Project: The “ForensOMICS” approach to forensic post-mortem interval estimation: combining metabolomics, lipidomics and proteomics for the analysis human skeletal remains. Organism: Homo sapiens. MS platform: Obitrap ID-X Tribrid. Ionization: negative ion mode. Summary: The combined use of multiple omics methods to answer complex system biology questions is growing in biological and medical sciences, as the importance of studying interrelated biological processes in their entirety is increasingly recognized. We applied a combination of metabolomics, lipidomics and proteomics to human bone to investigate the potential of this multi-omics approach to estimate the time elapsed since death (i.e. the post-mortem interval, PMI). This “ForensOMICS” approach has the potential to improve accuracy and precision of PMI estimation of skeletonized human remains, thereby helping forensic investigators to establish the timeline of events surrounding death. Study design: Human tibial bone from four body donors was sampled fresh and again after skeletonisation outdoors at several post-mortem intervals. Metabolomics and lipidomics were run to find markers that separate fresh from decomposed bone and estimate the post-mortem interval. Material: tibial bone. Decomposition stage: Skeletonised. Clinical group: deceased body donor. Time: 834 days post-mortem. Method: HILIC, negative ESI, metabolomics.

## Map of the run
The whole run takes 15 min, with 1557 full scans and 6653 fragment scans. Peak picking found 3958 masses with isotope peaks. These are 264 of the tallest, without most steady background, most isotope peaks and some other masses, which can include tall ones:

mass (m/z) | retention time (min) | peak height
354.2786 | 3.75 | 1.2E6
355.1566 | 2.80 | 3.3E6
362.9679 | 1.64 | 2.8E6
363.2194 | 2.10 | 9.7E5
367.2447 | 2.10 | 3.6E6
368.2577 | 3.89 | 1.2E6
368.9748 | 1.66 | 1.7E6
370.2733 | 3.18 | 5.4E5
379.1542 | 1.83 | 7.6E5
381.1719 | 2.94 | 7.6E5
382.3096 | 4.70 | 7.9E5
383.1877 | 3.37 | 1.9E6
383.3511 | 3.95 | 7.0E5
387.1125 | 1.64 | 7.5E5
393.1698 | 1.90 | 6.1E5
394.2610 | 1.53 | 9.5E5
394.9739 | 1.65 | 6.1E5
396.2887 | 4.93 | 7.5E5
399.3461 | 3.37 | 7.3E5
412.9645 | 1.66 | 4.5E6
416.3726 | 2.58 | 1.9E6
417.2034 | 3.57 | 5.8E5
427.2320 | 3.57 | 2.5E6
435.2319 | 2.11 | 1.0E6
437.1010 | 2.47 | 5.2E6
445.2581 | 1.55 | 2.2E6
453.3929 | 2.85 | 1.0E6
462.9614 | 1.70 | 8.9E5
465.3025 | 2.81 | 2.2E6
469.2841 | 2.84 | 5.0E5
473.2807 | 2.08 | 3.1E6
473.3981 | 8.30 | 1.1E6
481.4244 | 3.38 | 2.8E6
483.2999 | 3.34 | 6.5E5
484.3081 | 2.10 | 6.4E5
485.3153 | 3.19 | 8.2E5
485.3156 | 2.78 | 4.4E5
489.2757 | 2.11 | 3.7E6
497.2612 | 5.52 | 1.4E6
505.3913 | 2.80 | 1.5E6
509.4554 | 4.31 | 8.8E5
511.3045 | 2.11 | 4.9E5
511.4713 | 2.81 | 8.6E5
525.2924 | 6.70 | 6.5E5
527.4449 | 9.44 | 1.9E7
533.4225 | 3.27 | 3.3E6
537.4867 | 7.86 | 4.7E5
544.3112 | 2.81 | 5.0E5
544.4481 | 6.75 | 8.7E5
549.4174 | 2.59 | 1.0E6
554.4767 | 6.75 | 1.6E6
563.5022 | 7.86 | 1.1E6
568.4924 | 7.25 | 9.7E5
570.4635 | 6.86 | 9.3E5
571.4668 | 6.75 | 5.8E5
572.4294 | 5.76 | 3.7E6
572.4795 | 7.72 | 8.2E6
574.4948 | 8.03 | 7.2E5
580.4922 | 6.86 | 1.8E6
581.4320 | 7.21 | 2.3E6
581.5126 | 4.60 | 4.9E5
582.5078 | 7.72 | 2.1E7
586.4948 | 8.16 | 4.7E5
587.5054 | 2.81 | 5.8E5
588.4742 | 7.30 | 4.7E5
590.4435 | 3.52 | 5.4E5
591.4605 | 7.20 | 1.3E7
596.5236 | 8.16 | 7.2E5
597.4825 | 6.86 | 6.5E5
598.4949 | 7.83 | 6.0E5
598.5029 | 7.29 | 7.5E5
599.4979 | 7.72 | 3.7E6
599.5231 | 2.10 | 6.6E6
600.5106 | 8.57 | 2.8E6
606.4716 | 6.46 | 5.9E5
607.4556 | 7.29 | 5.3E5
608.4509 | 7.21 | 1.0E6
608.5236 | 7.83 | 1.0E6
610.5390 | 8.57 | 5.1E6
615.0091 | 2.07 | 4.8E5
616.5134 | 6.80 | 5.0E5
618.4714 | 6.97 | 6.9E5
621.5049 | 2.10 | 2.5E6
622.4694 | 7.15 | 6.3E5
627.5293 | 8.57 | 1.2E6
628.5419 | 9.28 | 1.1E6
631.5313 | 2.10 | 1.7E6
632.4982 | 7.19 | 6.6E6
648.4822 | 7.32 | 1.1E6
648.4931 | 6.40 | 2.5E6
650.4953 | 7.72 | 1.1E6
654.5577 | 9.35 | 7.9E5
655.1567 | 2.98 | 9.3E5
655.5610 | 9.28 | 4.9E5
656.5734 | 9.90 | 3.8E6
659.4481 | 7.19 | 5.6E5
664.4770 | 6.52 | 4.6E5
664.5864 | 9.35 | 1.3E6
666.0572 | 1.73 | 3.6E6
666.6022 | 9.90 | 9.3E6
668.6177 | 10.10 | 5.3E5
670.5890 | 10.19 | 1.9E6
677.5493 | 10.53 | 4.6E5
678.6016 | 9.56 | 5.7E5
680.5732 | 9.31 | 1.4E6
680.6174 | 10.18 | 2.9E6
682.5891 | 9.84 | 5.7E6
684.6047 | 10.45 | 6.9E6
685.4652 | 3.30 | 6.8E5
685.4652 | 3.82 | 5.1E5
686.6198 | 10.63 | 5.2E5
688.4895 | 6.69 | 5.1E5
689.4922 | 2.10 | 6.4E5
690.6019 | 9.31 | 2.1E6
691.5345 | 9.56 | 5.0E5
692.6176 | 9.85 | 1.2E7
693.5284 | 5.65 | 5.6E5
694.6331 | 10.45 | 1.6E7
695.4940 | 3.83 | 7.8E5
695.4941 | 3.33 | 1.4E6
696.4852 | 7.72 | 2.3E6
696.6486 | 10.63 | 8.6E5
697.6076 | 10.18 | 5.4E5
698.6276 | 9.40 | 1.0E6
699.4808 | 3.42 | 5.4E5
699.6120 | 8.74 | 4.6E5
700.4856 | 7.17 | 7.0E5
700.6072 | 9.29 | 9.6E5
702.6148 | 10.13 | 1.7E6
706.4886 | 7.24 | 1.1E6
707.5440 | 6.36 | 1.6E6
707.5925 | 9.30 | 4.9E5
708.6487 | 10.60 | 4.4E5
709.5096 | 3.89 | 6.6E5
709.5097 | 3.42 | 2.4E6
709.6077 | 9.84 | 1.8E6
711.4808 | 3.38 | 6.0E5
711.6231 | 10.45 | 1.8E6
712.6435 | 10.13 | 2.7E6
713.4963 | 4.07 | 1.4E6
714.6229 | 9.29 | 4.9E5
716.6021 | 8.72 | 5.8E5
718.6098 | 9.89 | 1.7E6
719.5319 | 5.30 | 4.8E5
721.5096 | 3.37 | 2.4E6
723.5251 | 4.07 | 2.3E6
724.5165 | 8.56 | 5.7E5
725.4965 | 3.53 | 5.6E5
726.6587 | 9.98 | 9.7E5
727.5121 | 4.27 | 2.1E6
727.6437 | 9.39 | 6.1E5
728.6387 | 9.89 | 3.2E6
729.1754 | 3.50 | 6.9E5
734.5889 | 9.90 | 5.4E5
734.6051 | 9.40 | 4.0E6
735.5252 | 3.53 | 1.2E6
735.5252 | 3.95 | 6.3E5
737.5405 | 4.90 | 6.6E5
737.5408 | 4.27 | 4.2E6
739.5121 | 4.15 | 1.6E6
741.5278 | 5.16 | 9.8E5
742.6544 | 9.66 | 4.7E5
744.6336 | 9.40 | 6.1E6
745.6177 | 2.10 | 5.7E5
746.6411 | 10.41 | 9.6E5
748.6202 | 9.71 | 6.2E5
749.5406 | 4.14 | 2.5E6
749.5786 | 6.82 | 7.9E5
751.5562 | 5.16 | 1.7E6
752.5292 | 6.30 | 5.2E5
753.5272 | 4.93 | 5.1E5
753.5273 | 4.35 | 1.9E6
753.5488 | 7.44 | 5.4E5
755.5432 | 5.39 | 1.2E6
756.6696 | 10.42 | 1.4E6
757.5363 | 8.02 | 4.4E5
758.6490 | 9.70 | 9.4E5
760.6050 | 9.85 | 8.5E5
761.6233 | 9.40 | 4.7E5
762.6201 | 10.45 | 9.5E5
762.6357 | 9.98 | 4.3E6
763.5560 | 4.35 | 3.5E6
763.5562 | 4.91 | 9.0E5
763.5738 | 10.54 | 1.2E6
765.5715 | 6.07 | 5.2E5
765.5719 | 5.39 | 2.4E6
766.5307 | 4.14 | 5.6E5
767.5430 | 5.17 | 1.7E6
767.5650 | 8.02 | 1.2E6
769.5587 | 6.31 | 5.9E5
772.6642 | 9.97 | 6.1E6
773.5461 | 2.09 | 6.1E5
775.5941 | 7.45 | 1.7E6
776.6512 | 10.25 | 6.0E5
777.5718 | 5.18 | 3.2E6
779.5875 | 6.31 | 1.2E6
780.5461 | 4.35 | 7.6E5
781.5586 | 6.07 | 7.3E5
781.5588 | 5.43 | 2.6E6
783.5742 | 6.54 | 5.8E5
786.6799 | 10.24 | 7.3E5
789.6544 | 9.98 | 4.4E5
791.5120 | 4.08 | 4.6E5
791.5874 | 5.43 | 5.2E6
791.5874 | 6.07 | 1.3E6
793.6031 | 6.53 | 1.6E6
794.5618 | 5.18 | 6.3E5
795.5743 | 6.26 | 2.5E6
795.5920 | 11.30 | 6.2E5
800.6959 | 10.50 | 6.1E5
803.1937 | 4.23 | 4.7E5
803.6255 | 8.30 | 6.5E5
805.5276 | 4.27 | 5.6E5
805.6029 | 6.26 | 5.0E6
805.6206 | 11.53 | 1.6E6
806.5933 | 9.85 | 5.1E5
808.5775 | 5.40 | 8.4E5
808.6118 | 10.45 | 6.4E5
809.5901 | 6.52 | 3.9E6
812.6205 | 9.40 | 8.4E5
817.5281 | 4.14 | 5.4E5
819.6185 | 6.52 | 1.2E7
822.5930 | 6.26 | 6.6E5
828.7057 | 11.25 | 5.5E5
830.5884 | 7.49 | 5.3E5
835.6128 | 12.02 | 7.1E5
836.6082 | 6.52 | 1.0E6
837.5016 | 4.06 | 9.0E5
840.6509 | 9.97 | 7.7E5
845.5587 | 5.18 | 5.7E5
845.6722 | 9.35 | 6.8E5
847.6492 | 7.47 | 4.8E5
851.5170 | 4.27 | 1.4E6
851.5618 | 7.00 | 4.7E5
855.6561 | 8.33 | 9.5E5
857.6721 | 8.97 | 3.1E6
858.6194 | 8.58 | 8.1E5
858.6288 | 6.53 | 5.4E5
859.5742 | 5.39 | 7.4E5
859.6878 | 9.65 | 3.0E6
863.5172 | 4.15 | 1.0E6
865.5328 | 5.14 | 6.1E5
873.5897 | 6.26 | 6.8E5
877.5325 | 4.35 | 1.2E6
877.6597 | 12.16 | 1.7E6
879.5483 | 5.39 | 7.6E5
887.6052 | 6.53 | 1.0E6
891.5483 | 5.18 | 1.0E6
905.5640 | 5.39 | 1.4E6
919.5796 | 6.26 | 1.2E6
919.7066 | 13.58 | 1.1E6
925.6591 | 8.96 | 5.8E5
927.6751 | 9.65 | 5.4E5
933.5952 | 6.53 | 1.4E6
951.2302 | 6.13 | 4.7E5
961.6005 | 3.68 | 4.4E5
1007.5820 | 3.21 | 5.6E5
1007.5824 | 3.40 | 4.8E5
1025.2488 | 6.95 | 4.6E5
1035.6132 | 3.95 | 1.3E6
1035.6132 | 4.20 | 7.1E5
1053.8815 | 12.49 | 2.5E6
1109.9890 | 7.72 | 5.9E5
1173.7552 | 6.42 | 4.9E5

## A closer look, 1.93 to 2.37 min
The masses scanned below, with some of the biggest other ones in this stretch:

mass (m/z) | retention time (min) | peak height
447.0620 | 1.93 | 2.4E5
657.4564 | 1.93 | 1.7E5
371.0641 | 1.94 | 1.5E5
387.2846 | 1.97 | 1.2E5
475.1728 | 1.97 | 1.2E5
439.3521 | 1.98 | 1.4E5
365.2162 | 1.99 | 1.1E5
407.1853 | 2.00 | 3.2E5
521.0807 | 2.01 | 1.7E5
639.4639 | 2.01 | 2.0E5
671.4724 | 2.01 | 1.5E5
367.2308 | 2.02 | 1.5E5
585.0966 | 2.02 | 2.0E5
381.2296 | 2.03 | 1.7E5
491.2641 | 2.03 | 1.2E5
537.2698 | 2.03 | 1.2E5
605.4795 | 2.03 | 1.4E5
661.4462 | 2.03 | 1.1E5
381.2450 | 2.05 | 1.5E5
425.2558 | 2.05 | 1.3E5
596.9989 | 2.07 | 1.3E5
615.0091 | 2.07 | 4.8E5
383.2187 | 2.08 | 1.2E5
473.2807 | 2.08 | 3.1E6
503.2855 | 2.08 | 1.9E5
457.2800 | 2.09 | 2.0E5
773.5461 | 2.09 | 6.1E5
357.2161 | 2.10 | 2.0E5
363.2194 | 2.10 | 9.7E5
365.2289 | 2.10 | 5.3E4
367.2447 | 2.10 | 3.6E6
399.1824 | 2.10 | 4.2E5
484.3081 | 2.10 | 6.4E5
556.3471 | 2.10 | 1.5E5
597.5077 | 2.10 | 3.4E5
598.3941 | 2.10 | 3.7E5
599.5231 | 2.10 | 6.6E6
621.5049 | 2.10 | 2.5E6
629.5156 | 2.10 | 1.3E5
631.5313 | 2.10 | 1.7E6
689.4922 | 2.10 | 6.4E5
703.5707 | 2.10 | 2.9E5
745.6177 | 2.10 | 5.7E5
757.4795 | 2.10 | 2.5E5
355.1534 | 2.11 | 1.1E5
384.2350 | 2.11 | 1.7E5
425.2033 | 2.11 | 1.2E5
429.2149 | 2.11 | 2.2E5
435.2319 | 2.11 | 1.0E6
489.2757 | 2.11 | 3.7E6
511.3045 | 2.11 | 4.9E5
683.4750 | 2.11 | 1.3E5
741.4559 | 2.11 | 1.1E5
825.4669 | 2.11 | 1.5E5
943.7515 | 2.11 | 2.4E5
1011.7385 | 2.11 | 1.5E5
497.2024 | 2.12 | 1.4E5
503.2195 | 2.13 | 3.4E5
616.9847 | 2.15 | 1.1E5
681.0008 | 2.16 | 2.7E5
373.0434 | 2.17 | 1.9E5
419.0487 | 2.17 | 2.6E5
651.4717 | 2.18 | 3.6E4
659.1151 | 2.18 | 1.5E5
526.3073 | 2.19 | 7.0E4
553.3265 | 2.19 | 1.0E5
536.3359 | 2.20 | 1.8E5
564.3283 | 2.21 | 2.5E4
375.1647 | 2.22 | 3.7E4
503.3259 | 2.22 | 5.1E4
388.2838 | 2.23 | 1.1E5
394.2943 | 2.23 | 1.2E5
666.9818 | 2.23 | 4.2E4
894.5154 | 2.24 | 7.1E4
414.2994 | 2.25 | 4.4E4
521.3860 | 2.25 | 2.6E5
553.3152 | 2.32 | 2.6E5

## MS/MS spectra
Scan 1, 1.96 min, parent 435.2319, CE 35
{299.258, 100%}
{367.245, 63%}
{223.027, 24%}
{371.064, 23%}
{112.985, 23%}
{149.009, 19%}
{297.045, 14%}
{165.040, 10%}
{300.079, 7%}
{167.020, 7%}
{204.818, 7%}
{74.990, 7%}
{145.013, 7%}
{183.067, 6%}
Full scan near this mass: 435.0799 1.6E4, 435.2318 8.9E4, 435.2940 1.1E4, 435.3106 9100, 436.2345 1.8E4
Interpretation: Ranked ion formulas (unconfirmed): C19H35N2O9- 0.16. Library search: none.

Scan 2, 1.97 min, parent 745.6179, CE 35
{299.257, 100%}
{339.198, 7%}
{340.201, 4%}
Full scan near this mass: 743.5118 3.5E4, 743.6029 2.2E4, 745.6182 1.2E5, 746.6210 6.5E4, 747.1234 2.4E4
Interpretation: Ranked ion formulas (unconfirmed): C42H86N2O6P- 0.29. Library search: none.

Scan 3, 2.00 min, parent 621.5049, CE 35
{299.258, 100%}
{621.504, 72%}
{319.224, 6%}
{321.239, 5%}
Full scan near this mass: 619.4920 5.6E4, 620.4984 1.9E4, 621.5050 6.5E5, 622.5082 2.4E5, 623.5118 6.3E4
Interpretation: Ion formula C36H70NaO6-; adduct and structure open. Another ion of the same compound would help confirm this. Estimated probability 0.97.
Assigned peaks:
299.258 = C18H35O3-
621.504 = precursor

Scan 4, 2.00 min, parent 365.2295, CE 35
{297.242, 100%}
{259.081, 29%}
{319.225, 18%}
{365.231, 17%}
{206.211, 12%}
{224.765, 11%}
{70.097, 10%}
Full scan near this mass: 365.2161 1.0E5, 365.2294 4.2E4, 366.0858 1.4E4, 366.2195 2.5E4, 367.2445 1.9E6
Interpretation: Ranked ion formulas (unconfirmed): C21H33O5- 0.29. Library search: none. The spectrum may be mixed.

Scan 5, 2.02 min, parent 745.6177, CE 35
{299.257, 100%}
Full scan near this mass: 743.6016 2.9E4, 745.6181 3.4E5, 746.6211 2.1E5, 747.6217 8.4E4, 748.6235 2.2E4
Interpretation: Ranked ion formulas (unconfirmed): C43H85O9- 0.53; C50H81O4- 0.17; C42H86N2O6P- 0.09. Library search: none.

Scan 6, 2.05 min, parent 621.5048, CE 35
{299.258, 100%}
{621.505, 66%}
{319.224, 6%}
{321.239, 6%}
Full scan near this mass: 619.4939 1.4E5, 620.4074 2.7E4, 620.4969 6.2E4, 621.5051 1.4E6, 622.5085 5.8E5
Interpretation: Ion formula C36H70NaO6-; adduct and structure open. Another ion of the same compound would help confirm this. Estimated probability 0.97.
Assigned peaks:
299.258 = C18H35O3-
621.505 = precursor

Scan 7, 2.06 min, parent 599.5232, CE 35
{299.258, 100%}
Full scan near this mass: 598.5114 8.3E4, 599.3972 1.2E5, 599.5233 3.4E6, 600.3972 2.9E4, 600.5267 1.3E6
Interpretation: Ion formula C36H71O6-; adduct and structure open. Estimated probability 0.99.
Assigned peaks:
299.258 = C18H35O3-

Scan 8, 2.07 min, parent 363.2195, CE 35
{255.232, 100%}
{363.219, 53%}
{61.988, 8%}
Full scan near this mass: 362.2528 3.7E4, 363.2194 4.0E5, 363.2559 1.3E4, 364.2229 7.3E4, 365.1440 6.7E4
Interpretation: Likely formula C18H36O5S ([M-H]-, ion C18H35O5S-). Estimated probability 0.71.
Ranked candidates for C18H36O5S [M-H]-:
0.35 2-hexadecanoyloxyethanesulfonic acid, CCCCCCCCCCCCCCCC(=O)OCCS(=O)(=O)O
0.07 C=C(OCC(CCCCCCCCCC)OS(=O)(=O)O)C(C)(C)C
0.06 1-hydroxyethylsulfonyl hexadecanoate, CCCCCCCCCCCCCCCC(=O)OS(=O)(=O)C(C)O
0.52 none of these
Assigned peaks:
255.232 = C16H31O2-
363.219 = precursor

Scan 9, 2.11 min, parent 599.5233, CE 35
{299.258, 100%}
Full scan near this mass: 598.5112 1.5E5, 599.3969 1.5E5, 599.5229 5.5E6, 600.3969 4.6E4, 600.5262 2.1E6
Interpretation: Ion formula C36H71O6-; adduct and structure open. Estimated probability 0.99. Class: Fatty Acyls.
Assigned peaks:
299.258 = C18H35O3-

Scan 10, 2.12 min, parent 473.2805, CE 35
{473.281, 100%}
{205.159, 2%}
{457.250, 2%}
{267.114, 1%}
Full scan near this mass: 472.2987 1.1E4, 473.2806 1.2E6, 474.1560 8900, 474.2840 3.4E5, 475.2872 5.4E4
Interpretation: Ion formula C28H42O4P-; adduct and structure open. Estimated probability 0.99.
Assigned peaks:
205.159 = C14H21O-
267.114 = C14H20O3P-
457.250 = C27H38O4P-
473.281 = precursor

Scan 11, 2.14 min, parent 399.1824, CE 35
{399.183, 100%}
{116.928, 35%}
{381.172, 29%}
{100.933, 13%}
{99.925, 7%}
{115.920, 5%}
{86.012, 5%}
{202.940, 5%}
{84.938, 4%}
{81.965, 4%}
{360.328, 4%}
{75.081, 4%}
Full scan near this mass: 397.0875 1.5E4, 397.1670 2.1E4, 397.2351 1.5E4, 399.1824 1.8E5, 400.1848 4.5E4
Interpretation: Neutral losses: H2O to 381.172. Formula: undetermined. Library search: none.

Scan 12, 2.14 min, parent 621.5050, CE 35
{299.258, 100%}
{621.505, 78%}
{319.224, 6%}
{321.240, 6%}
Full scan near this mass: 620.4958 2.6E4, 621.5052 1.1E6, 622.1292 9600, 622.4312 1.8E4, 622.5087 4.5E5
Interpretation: Ion formula C36H70NaO6-; adduct and structure open. Another ion of the same compound would help confirm this. Estimated probability 0.97.
Assigned peaks:
299.258 = C18H35O3-
621.505 = precursor

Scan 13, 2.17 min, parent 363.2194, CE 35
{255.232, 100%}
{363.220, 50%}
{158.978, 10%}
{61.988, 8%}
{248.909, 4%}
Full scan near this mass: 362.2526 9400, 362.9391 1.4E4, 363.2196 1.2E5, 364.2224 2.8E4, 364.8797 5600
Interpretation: Best ion formula, uncertain: C18H35O5S-. A better scan would help confirm this. Estimated probability 0.70.
Ranked candidates for C18H36O5S [M-H]-:
0.22 2-hexadecanoyloxyethanesulfonic acid, CCCCCCCCCCCCCCCC(=O)OCCS(=O)(=O)O
0.05 C=C(OCC(CCCCCCCCCC)OS(=O)(=O)O)C(C)(C)C
0.04 1-hydroxyethylsulfonyl hexadecanoate, CCCCCCCCCCCCCCCC(=O)OS(=O)(=O)C(C)O
0.69 none of these
Assigned peaks:
255.232 = C16H31O2-
363.220 = precursor

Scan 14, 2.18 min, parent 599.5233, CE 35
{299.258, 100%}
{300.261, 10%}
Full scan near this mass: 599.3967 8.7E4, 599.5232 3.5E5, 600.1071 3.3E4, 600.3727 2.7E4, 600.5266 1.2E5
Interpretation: Ion formula C36H71O6-; adduct and structure open. A better scan would help confirm this. Estimated probability 0.97.
Assigned peaks:
299.258 = C18H35O3-

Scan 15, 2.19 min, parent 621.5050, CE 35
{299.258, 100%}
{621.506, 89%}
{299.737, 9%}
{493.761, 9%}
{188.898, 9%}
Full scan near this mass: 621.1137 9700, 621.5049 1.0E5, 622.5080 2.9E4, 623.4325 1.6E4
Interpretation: Ion formula C36H70NaO6-; adduct and structure open. Another ion of the same compound would help confirm this. Estimated probability 0.97.
Assigned peaks:
299.258 = C18H35O3-
621.506 = precursor

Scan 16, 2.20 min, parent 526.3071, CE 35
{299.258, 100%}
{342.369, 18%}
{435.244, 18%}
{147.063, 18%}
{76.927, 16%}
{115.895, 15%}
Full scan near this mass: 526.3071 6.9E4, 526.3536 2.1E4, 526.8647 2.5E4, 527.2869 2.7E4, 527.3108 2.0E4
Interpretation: A weak lead: LPS 18:0, C24H48NO9P, [M-H]-. What was isolated is the M+2 isotope of that ion. Estimated probability 0.56.

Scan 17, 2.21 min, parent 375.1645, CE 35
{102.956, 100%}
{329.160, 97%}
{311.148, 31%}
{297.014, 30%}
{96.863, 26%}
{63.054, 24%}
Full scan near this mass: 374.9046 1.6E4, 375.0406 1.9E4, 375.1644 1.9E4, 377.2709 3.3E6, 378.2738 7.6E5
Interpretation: Best ion formula, uncertain: C17H27O9-. A better scan would help confirm this. Much of the strong signal is not assigned to this ion. The spectrum may be mixed.

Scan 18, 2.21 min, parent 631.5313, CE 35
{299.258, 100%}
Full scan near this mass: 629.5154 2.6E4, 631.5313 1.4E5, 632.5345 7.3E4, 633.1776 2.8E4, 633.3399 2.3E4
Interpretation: Ranked ion formulas (unconfirmed): C40H71O5- 0.56. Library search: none.

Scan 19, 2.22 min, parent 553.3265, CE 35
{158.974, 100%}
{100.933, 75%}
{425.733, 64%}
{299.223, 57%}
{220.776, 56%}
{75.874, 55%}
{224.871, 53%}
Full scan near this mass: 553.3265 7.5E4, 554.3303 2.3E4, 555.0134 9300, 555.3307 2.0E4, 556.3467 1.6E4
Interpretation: Best ion formula, uncertain: C31H50ClO6-. Another ion of the same compound would help confirm this. Much of the strong signal is not assigned to this ion.

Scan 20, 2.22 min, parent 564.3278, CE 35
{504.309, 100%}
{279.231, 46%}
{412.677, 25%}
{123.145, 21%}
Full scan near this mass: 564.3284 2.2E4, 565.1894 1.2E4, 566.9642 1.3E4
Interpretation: Likely formula C26H50NO7P ([M+HCOO]-, ion C27H51NO9P-). A better scan would help confirm this. Estimated probability 0.92.
Assigned peaks:
279.231 = C18H31O2-
504.309 = C25H47NO7P-

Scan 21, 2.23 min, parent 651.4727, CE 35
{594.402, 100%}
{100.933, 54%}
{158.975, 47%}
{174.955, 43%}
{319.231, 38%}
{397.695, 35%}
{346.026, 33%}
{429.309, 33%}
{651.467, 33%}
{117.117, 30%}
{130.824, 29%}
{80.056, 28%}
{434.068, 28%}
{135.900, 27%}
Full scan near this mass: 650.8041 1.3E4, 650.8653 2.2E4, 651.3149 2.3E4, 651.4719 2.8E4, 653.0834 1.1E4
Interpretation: Best ion formula, uncertain: C33H68N2O8P-. A better scan would help confirm this. The spectrum may be mixed.

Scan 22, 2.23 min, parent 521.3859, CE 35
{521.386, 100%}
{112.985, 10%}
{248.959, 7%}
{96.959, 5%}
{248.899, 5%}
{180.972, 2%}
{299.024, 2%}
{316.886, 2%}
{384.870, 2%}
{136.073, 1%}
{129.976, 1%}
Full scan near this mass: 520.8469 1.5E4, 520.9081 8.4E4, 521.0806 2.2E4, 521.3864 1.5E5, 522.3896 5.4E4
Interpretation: Best ion formula, uncertain: C31H53O6-. Another ion of the same compound would help confirm this.

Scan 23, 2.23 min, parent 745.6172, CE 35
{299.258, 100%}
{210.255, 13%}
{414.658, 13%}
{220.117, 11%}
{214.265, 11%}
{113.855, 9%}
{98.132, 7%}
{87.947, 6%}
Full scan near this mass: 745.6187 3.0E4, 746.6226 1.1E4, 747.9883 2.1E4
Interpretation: Ranked ion formulas (unconfirmed): C42H86N2O6P- 0.13. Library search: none.

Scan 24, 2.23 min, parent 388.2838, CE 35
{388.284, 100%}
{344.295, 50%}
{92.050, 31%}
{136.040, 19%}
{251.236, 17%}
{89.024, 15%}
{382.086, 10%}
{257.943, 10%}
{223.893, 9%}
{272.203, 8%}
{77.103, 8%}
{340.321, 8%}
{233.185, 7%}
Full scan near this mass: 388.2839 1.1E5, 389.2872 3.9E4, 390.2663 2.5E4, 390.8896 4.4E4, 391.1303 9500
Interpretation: Neutral losses: CO2 to 344.295. Ranked ion formulas (unconfirmed): C24H38NO3- 0.74. The first would be C24H39NO3 as [M-H]-. Under C24H38NO3-: assigned ions: 344.295 C23H38NO-, 272.203 C18H26NO-, 251.236 C17H31O-, 136.040 C7H6NO2-, 92.050 C6H6N-, 89.024 C3H5O3-. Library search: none.

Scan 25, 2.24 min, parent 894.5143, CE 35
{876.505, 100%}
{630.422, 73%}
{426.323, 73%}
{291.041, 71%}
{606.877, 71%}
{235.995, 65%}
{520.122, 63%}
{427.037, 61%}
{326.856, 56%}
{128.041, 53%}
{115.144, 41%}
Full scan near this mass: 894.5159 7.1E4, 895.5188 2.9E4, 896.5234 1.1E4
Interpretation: Best ion formula, uncertain: C41H71F3N7O11-. Another ion of the same compound would help confirm this. Estimated probability 0.87.
Assigned peaks:
520.122 = C14H21F3N7O11-
876.505 = C41H69F3N7O10-

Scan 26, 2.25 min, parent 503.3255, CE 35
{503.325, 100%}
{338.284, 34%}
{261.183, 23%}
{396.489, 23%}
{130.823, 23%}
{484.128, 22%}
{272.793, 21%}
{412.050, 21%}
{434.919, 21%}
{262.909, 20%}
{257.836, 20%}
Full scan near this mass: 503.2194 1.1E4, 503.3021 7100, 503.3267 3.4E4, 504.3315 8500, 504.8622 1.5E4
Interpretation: Best ion formula, uncertain: C26H47O9-. Another ion of the same compound would help confirm this. Much of the strong signal is not assigned to this ion.

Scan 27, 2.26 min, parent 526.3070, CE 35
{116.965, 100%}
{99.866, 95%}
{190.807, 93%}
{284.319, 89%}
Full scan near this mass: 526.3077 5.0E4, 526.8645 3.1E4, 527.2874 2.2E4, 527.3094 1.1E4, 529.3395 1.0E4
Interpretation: Best ion formula, uncertain: C24H47NO9P-. What was isolated is the M+2 isotope of that ion.

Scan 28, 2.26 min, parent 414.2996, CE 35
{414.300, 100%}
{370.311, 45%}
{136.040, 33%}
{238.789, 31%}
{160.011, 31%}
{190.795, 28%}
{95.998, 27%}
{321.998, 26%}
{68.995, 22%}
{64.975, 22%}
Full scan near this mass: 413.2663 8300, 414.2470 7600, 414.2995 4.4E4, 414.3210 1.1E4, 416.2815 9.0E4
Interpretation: Best ion formula, uncertain: C24H41NNaO3-. Another ion of the same compound would help confirm this.

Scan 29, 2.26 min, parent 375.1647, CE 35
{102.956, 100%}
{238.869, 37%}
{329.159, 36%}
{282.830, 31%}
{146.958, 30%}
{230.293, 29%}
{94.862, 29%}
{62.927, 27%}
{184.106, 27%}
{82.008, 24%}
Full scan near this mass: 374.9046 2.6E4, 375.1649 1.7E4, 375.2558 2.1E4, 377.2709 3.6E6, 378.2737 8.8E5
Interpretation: Best ion formula, uncertain: C17H27O9-. A better scan would help confirm this. Much of the strong signal is not assigned to this ion. The spectrum may be mixed.

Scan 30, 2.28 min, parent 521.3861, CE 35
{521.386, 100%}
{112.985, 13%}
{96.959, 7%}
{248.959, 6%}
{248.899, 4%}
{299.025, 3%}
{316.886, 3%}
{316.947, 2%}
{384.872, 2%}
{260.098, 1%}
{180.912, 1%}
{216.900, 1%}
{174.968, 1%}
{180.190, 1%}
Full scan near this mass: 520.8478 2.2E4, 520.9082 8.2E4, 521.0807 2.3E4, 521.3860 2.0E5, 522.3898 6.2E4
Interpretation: Best ion formula, uncertain: C31H53O6-. Another ion of the same compound would help confirm this.

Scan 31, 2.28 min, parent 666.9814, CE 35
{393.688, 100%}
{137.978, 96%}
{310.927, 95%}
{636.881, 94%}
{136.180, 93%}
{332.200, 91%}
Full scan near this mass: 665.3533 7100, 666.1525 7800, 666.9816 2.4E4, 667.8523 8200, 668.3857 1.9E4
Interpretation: Likely inorganic or metal-containing ion. Estimated probability 0.65.

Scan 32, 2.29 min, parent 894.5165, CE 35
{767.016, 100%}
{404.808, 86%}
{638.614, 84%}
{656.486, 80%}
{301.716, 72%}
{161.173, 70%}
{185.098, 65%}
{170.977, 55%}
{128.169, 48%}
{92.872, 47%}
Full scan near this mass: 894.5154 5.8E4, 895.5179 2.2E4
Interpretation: Best ion formula, uncertain: C41H71F3N7O11-. Another ion of the same compound would help confirm this. Much of the strong signal is not assigned to this ion.

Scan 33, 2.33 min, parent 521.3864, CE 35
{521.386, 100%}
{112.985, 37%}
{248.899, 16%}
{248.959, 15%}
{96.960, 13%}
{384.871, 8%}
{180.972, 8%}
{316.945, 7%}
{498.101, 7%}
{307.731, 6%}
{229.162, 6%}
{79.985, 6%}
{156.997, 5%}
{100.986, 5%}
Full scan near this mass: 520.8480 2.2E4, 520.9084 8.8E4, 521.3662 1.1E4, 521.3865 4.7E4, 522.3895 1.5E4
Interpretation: Best ion formula, uncertain: C31H53O6-. Another ion of the same compound would help confirm this. The spectrum may be mixed.

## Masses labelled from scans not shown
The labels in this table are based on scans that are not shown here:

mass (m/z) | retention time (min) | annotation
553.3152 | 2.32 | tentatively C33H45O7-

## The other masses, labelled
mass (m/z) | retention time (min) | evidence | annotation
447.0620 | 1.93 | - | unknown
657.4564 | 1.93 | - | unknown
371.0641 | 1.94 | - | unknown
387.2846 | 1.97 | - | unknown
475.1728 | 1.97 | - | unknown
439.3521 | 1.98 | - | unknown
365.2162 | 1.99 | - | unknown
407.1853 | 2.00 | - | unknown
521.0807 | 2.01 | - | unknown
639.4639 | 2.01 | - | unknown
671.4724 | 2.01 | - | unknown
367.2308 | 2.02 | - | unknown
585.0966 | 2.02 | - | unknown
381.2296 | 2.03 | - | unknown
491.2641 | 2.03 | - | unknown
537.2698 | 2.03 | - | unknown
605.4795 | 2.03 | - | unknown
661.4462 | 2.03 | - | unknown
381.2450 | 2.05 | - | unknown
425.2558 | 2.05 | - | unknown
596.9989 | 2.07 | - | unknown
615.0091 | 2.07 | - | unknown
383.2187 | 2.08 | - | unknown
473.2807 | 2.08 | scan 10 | C28H42O4P-
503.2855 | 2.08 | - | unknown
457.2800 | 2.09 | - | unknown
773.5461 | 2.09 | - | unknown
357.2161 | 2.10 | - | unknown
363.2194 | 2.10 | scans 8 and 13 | probably C18H36O5S [M-H]-
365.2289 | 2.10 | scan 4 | unknown
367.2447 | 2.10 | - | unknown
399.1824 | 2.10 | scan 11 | unknown
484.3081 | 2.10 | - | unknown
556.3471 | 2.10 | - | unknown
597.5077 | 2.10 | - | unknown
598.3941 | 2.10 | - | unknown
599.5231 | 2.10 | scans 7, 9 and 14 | C36H71O6-
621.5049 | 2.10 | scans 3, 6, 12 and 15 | probably C36H70NaO6-
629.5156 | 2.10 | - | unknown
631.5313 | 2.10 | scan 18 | unknown
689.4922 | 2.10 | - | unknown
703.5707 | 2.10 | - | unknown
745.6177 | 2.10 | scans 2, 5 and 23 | unknown
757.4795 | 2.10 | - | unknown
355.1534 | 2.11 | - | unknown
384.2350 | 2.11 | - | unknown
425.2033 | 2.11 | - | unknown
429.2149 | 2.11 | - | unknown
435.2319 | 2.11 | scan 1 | unknown
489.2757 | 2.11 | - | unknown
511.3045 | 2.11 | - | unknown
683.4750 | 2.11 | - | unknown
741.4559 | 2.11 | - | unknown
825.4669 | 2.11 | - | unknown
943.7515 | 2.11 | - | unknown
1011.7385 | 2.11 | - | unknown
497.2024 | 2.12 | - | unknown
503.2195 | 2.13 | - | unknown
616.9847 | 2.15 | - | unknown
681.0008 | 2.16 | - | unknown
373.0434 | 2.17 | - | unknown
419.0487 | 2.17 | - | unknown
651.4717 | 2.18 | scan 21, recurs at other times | tentatively C33H68N2O8P- (the spectrum may be mixed) (perhaps background, or a peak's tail)
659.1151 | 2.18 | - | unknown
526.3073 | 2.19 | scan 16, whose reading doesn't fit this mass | unknown
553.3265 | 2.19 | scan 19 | tentatively C31H50ClO6- (the spectrum may be mixed)
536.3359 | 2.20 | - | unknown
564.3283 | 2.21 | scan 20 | probably C26H50NO7P [M+HCOO]-
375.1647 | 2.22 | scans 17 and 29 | tentatively C17H27O9- (the spectrum may be mixed)
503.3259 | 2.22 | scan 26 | tentatively C26H47O9- (the spectrum may be mixed)
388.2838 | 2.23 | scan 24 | unknown
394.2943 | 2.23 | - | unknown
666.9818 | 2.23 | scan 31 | probably an inorganic or metal-containing ion
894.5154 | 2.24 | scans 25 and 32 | tentatively C41H71F3N7O11-
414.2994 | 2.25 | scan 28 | tentatively C24H41NNaO3-
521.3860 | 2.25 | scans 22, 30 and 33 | tentatively C31H53O6-